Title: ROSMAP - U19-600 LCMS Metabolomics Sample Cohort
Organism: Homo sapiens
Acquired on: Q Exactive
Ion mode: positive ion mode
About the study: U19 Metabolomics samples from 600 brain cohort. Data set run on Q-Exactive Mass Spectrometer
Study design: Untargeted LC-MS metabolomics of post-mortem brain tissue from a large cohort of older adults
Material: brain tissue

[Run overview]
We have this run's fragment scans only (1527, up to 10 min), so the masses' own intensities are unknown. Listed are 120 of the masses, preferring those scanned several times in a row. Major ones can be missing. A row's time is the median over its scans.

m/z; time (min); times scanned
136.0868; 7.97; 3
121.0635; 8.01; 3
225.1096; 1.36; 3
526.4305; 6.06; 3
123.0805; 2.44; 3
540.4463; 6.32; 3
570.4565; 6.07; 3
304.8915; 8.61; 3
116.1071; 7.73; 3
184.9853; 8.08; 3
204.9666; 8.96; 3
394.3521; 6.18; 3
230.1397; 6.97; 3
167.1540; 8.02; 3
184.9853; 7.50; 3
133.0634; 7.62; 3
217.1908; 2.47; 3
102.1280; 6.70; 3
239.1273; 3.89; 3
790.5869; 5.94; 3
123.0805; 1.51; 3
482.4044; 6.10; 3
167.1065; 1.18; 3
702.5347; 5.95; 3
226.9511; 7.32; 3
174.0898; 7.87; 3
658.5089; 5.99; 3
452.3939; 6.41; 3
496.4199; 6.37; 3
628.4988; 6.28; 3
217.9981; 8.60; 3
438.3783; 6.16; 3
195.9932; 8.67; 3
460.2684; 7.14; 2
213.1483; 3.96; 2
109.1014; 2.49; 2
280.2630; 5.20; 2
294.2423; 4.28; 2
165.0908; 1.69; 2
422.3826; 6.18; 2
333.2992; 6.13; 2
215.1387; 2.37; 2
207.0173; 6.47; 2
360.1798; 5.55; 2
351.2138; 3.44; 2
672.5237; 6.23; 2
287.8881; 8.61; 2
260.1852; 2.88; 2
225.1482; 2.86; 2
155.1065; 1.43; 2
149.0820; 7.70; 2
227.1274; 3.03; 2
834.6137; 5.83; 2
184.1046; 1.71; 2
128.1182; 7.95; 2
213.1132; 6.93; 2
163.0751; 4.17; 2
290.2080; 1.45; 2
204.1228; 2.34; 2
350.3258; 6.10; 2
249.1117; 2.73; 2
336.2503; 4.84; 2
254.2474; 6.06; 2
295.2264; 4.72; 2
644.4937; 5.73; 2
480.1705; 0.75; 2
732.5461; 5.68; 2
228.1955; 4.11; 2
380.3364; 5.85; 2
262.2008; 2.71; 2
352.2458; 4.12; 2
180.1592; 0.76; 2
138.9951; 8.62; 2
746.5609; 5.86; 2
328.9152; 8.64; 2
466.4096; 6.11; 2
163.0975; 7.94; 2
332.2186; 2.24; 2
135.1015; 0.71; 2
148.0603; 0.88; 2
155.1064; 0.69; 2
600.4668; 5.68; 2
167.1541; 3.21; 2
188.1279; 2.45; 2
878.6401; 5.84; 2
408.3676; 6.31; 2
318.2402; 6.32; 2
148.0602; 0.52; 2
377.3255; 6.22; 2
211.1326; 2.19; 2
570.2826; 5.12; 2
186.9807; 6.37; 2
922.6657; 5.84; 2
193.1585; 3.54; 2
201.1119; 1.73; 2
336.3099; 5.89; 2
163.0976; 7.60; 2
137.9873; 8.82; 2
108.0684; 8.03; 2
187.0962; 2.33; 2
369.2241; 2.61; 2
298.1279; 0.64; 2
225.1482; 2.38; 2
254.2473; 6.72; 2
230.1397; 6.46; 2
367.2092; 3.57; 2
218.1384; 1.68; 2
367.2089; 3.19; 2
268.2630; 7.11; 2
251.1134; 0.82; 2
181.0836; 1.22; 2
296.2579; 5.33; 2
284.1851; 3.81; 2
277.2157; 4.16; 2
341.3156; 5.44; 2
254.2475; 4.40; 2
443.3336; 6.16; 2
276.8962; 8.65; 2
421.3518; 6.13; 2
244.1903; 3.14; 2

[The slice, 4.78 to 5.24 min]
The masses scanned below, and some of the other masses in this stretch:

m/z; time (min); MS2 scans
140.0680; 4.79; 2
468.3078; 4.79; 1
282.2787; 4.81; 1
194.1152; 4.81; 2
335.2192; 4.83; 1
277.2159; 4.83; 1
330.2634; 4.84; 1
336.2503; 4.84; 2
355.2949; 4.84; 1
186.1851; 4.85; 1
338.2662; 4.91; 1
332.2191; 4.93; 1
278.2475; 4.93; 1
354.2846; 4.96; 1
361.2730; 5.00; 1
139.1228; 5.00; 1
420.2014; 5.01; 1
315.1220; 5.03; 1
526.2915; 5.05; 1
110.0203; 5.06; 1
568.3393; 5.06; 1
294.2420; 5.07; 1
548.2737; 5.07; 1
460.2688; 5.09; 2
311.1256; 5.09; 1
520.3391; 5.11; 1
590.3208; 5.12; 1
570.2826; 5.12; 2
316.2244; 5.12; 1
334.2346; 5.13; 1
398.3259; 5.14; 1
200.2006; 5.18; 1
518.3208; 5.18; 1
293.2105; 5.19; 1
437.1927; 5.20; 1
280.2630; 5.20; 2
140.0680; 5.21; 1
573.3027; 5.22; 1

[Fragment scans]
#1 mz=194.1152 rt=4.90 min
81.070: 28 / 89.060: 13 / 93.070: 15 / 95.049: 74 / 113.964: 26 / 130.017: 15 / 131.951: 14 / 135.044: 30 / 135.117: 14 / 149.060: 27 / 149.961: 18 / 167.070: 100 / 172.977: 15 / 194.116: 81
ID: Likely inorganic or metal-containing ion. A better scan would help confirm this. Estimated probability 0.78.

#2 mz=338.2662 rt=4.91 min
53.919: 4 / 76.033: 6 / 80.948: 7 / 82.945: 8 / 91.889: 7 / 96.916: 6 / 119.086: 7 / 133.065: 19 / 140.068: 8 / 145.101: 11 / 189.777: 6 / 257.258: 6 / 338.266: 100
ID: Composition C18H37NNaO3+; not identified further. Another ion of the same compound would help confirm this.

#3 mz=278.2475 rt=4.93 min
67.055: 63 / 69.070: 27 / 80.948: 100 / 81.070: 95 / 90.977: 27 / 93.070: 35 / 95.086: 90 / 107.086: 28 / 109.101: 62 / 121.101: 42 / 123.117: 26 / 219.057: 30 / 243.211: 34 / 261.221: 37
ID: Composition C18H32NO+; not identified further. Estimated probability 0.96.
Fragment ions:
  243.211 C18H27+
  123.117 C9H15+
  121.101 C9H13+
  109.101 C8H13+
  107.086 C8H11+
  95.086 C7H11+
  93.070 C7H9+
  81.070 C6H9+
  69.070 C5H9+
  67.055 C5H7+

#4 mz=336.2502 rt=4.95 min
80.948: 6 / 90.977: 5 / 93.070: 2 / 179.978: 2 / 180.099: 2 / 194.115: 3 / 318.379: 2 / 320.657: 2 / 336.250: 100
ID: Ion formula probably C18H35NNaO3+. A better scan would help confirm this.

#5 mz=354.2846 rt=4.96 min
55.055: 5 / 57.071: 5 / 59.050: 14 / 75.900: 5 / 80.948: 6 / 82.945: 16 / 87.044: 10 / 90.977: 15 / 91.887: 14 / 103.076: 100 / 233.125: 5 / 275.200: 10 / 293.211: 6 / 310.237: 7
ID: Likely formula C17H36O6 ([M+NH4]+, ion C17H40NO6+). Estimated probability 0.81. Class: Organooxygen compounds.
Fragment ions:
  103.076 C5H11O2+
  87.044 C4H7O2+
  59.050 C3H7O+
  57.071 C4H9+
  55.055 C4H7+
Candidates for C17H36O6 [M+NH4]+, with the chance of each:
  CCCCCCOCCOCCOCCOCCOCCOC: 0.15
  not listed: 0.85

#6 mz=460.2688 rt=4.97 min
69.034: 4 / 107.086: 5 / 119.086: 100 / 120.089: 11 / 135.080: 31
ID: Candidate ion formulas, none certain: C26H38NO6+, score 0.82. Under C26H38NO6+: peaks explained: 135.080 C9H11O+, 119.086 C9H11+, 107.086 C8H11+, 69.034 C4H5O+. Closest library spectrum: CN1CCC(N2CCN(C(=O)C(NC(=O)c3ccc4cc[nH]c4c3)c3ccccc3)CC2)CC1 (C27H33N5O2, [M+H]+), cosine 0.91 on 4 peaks; too weak to name it.

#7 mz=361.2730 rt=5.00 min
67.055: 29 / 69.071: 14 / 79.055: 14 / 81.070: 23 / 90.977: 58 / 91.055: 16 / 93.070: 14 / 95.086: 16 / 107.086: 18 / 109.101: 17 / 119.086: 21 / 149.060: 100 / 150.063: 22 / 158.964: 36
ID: Composition C23H37O3+; not identified further. Estimated probability 0.99.
Fragment ions:
  149.060 C9H9O2+
  119.086 C9H11+
  109.101 C8H13+
  107.086 C8H11+
  95.086 C7H11+
  93.070 C7H9+
  91.055 C7H7+
  81.070 C6H9+
  79.055 C6H7+
  69.071 C5H9+
  67.055 C5H7+

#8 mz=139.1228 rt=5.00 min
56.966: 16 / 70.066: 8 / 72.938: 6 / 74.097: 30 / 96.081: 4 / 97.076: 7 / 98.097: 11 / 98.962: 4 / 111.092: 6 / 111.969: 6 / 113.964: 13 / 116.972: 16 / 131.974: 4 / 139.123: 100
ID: Ion formula probably C8H15N2+. The call may need more than this one scan. Estimated probability 0.78.
Fragment ions:
  139.123 precursor
  111.092 C6H11N2+
  98.097 C6H12N+
  97.076 C5H9N2+
  96.081 C6H10N+
  74.097 C4H12N+
  70.066 C4H8N+

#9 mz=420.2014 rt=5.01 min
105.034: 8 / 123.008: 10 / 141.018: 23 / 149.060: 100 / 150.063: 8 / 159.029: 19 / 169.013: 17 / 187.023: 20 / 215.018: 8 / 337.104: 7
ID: [M+NH4]+ of C22H26O7, probably 2-[2-[2-(2-benzoyloxyethoxy)ethoxy]ethoxy]ethyl benzoate, O=C(OCCOCCOCCOCCOC(=O)c1ccccc1)c1ccccc1. Estimated probability 0.73. Class: Benzene and substituted derivatives.
Fragment ions:
  215.018 C8H7O7+
  187.023 C7H7O6+
  169.013 C7H5O5+
  159.029 C6H7O5+
  149.060 C9H9O2+
  141.018 C6H5O4+
  105.034 C7H5O+ benzoyl
Candidates for C22H26O7 [M+NH4]+, with the chance of each:
  2-[2-[2-(2-benzoyloxyethoxy)ethoxy]ethoxy]ethyl benzoate, O=C(OCCOCCOCCOCCOC(=O)c1ccccc1)c1ccccc1: 0.73
  not listed: 0.27

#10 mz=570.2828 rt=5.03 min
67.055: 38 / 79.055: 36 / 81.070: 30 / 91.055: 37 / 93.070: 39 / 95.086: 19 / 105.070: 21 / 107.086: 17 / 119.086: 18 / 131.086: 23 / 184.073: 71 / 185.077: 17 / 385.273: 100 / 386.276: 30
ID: A weak lead: LPS 22:6, C28H44NO9P, [M+H]+. A better scan would help confirm this. Estimated probability 0.58.
Fragment ions:
  385.273 C25H37O3+
  184.073 C5H15NO4P+
  131.086 C10H11+
  119.086 C9H11+
  107.086 C8H11+
  105.070 C8H9+
  95.086 C7H11+
  93.070 C7H9+
  91.055 C7H7+
  81.070 C6H9+
  79.055 C6H7+
  67.055 C5H7+

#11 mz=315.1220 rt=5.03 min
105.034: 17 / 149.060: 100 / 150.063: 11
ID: [M+H]+ of C18H18O5, probably Diethylene glycol dibenzoate, O=C(OCCOCCOC(=O)c1ccccc1)c1ccccc1. Estimated probability 0.84.
Fragment ions:
  149.060 C9H9O2+
  105.034 C7H5O+ benzoyl
Candidates for C18H18O5 [M+H]+, with the chance of each:
  Diethylene glycol dibenzoate, O=C(OCCOCCOC(=O)c1ccccc1)c1ccccc1: 0.84
  not listed: 0.16

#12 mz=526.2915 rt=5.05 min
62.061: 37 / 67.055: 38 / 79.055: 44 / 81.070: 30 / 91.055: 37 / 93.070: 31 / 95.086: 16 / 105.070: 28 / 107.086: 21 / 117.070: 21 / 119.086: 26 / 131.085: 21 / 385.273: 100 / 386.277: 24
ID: lysophosphatidylethanolamine; LPE 22:6; C27H44NO7P; [M+H]+.
Fragment ions:
  385.273 C25H37O3+
  131.085 C10H11+
  119.086 C9H11+
  117.070 C9H9+
  107.086 C8H11+
  105.070 C8H9+
  95.086 C7H11+
  93.070 C7H9+
  91.055 C7H7+
  81.070 C6H9+
  79.055 C6H7+
  67.055 C5H7+
  62.061 C2H8NO+

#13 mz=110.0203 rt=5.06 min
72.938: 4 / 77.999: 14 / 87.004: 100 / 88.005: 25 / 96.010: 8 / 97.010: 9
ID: Likely inorganic or metal-containing ion. Estimated probability 0.91.

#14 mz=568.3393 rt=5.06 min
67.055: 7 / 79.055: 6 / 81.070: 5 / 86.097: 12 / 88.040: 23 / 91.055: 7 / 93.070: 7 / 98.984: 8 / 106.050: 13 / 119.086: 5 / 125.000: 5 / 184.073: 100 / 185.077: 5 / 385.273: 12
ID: Likely formula C30H50NO7P ([M+H]+, ion C30H51NO7P+). Estimated probability 0.80. Class: Glycerophospholipids.
Fragment ions:
  385.273 C18H42O6P+
  184.073 C5H15NO4P+
  125.000 C2H6O4P+
  119.086 C9H11+
  106.050 C3H8NO3+
  98.984 H4O4P+
  93.070 C7H9+
  91.055 C7H7+
  88.040 C3H6NO2+
  86.097 C5H12N+
  81.070 C6H9+
  79.055 C6H7+
  67.055 C5H7+

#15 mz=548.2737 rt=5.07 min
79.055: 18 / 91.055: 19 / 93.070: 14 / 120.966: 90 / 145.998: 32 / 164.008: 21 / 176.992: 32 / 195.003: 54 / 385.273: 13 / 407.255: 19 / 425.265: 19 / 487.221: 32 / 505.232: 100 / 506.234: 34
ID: Comes out with scan 12, and the two masses fit one molecule, C27H44NO7P, as [M+H]+ there and [M+Na]+ here. Likely the lipid LPE 22:6 (C27H44NO7P, [M+Na]+). Estimated probability 0.75.
Fragment ions:
  505.232 C25H39NaO7P+
  487.221 C25H37NaO6P+
  385.273 C25H37O3+
  195.003 C3H9NaO6P+
  176.992 C3H7NaO5P+
  164.008 C2H8NNaO4P+
  145.998 C2H6NNaO3P+
  93.070 C7H9+
  91.055 C7H7+
  79.055 C6H7+

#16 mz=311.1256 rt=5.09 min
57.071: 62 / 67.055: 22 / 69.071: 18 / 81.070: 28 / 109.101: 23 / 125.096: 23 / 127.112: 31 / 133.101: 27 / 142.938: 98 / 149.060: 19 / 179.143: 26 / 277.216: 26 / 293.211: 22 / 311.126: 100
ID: By mass alone: 133.101 C10H13+, 127.112 C8H15O+, 125.096 C8H13O+, 109.101 C8H13+, 81.070 C6H9+.

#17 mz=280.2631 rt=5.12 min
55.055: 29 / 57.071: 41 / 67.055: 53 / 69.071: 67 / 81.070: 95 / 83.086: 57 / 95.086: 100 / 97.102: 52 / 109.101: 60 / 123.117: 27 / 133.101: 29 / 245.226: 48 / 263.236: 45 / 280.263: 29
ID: A weak lead: FA 18:2 amide, C18H33NO, [M+H]+. Estimated probability 0.66.
Fragment ions:
  280.263 precursor
  263.236 C18H31O+
  245.226 C18H29+
  133.101 C10H13+
  123.117 C9H15+
  109.101 C8H13+
  97.102 C7H13+
  95.086 C7H11+
  83.086 C6H11+
  81.070 C6H9+
  69.071 C5H9+
  67.055 C5H7+
  57.071 C4H9+
  55.055 C4H7+

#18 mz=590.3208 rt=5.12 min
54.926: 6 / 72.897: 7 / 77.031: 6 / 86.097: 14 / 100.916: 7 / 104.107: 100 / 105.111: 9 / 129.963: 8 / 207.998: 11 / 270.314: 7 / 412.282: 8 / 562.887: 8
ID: Comes out with scan 14, and the two masses fit one molecule, C30H50NO7P, as [M+H]+ there and [M+Na]+ here. A weak lead: LPC 22:6, C30H50NO7P, [M+Na]+. Another ion of the same compound would help confirm this. Estimated probability 0.68.
Fragment ions:
  207.998 C3H8NNaO6P+
  104.107 C5H14NO+
  86.097 C5H12N+

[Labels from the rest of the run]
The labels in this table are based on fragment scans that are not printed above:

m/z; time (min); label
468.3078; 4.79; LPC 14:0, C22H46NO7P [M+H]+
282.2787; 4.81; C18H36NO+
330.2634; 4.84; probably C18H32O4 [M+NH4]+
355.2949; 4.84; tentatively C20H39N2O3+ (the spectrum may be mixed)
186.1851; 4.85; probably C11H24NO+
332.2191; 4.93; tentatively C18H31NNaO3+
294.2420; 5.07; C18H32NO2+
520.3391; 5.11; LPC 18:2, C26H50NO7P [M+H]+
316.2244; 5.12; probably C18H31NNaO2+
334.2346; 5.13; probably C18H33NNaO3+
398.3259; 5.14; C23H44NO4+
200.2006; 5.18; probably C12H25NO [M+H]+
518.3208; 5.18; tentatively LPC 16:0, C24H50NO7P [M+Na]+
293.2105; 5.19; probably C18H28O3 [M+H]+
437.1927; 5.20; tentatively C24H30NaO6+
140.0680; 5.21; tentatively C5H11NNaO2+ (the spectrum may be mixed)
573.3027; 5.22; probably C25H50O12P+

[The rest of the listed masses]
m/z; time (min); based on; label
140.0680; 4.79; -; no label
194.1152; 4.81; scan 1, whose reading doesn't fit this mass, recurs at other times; no label (perhaps background, or a peak's tail)
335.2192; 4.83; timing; probably [M+Na]+ of the molecule that gives 330.2634 (C18H32O4)
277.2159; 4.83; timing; probably [M+H-2H2O]+ of the molecule that gives 330.2634 (C18H32O4)
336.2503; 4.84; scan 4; tentatively C18H35NNaO3+
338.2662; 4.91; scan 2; probably C18H37NNaO3+
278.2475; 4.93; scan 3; C18H32NO+
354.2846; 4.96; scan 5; probably C17H36O6 [M+NH4]+
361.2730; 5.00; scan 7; C23H37O3+
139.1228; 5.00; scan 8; tentatively C8H15N2+
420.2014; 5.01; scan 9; likely 2-[2-[2-(2-benzoyloxyethoxy)ethoxy]ethoxy]ethyl benzoate, C22H26O7 [M+NH4]+, usually a lab contaminant
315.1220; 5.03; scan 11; likely Diethylene glycol dibenzoate, C18H18O5 [M+H]+, usually a lab contaminant
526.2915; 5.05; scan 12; LPE 22:6, C27H44NO7P [M+H]+
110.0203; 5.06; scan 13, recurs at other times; probably an inorganic or metal-containing ion (perhaps background, or a peak's tail)
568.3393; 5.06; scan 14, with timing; probably [M+H]+ of the molecule that gives 590.3208 (tentatively LPC 22:6)
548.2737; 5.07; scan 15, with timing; probably [M+Na]+ of the molecule that gives 526.2915 (LPE 22:6)
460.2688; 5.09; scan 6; no label
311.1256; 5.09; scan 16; no label
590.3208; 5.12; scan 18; tentatively LPC 22:6, C30H50NO7P [M+Na]+
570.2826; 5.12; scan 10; tentatively LPS 22:6, C28H44NO9P [M+H]+
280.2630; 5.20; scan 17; tentatively FA 18:2 amide, C18H33NO [M+H]+

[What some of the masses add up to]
- At 4.84 min, 3 masses probably come from one molecule, C18H32O4: 330.2634 [M+NH4]+, 335.2192 [M+Na]+ and 277.2159 [M+H-2H2O]+.
- At 5.05 min, 2 masses probably come from one molecule, LPE 22:6 (C27H44NO7P): 526.2915 [M+H]+ and 548.2737 [M+Na]+.
- At 5.12 min, 2 masses probably come from one molecule, tentatively LPC 22:6 (C30H50NO7P): 590.3208 [M+Na]+ and 568.3393 [M+H]+.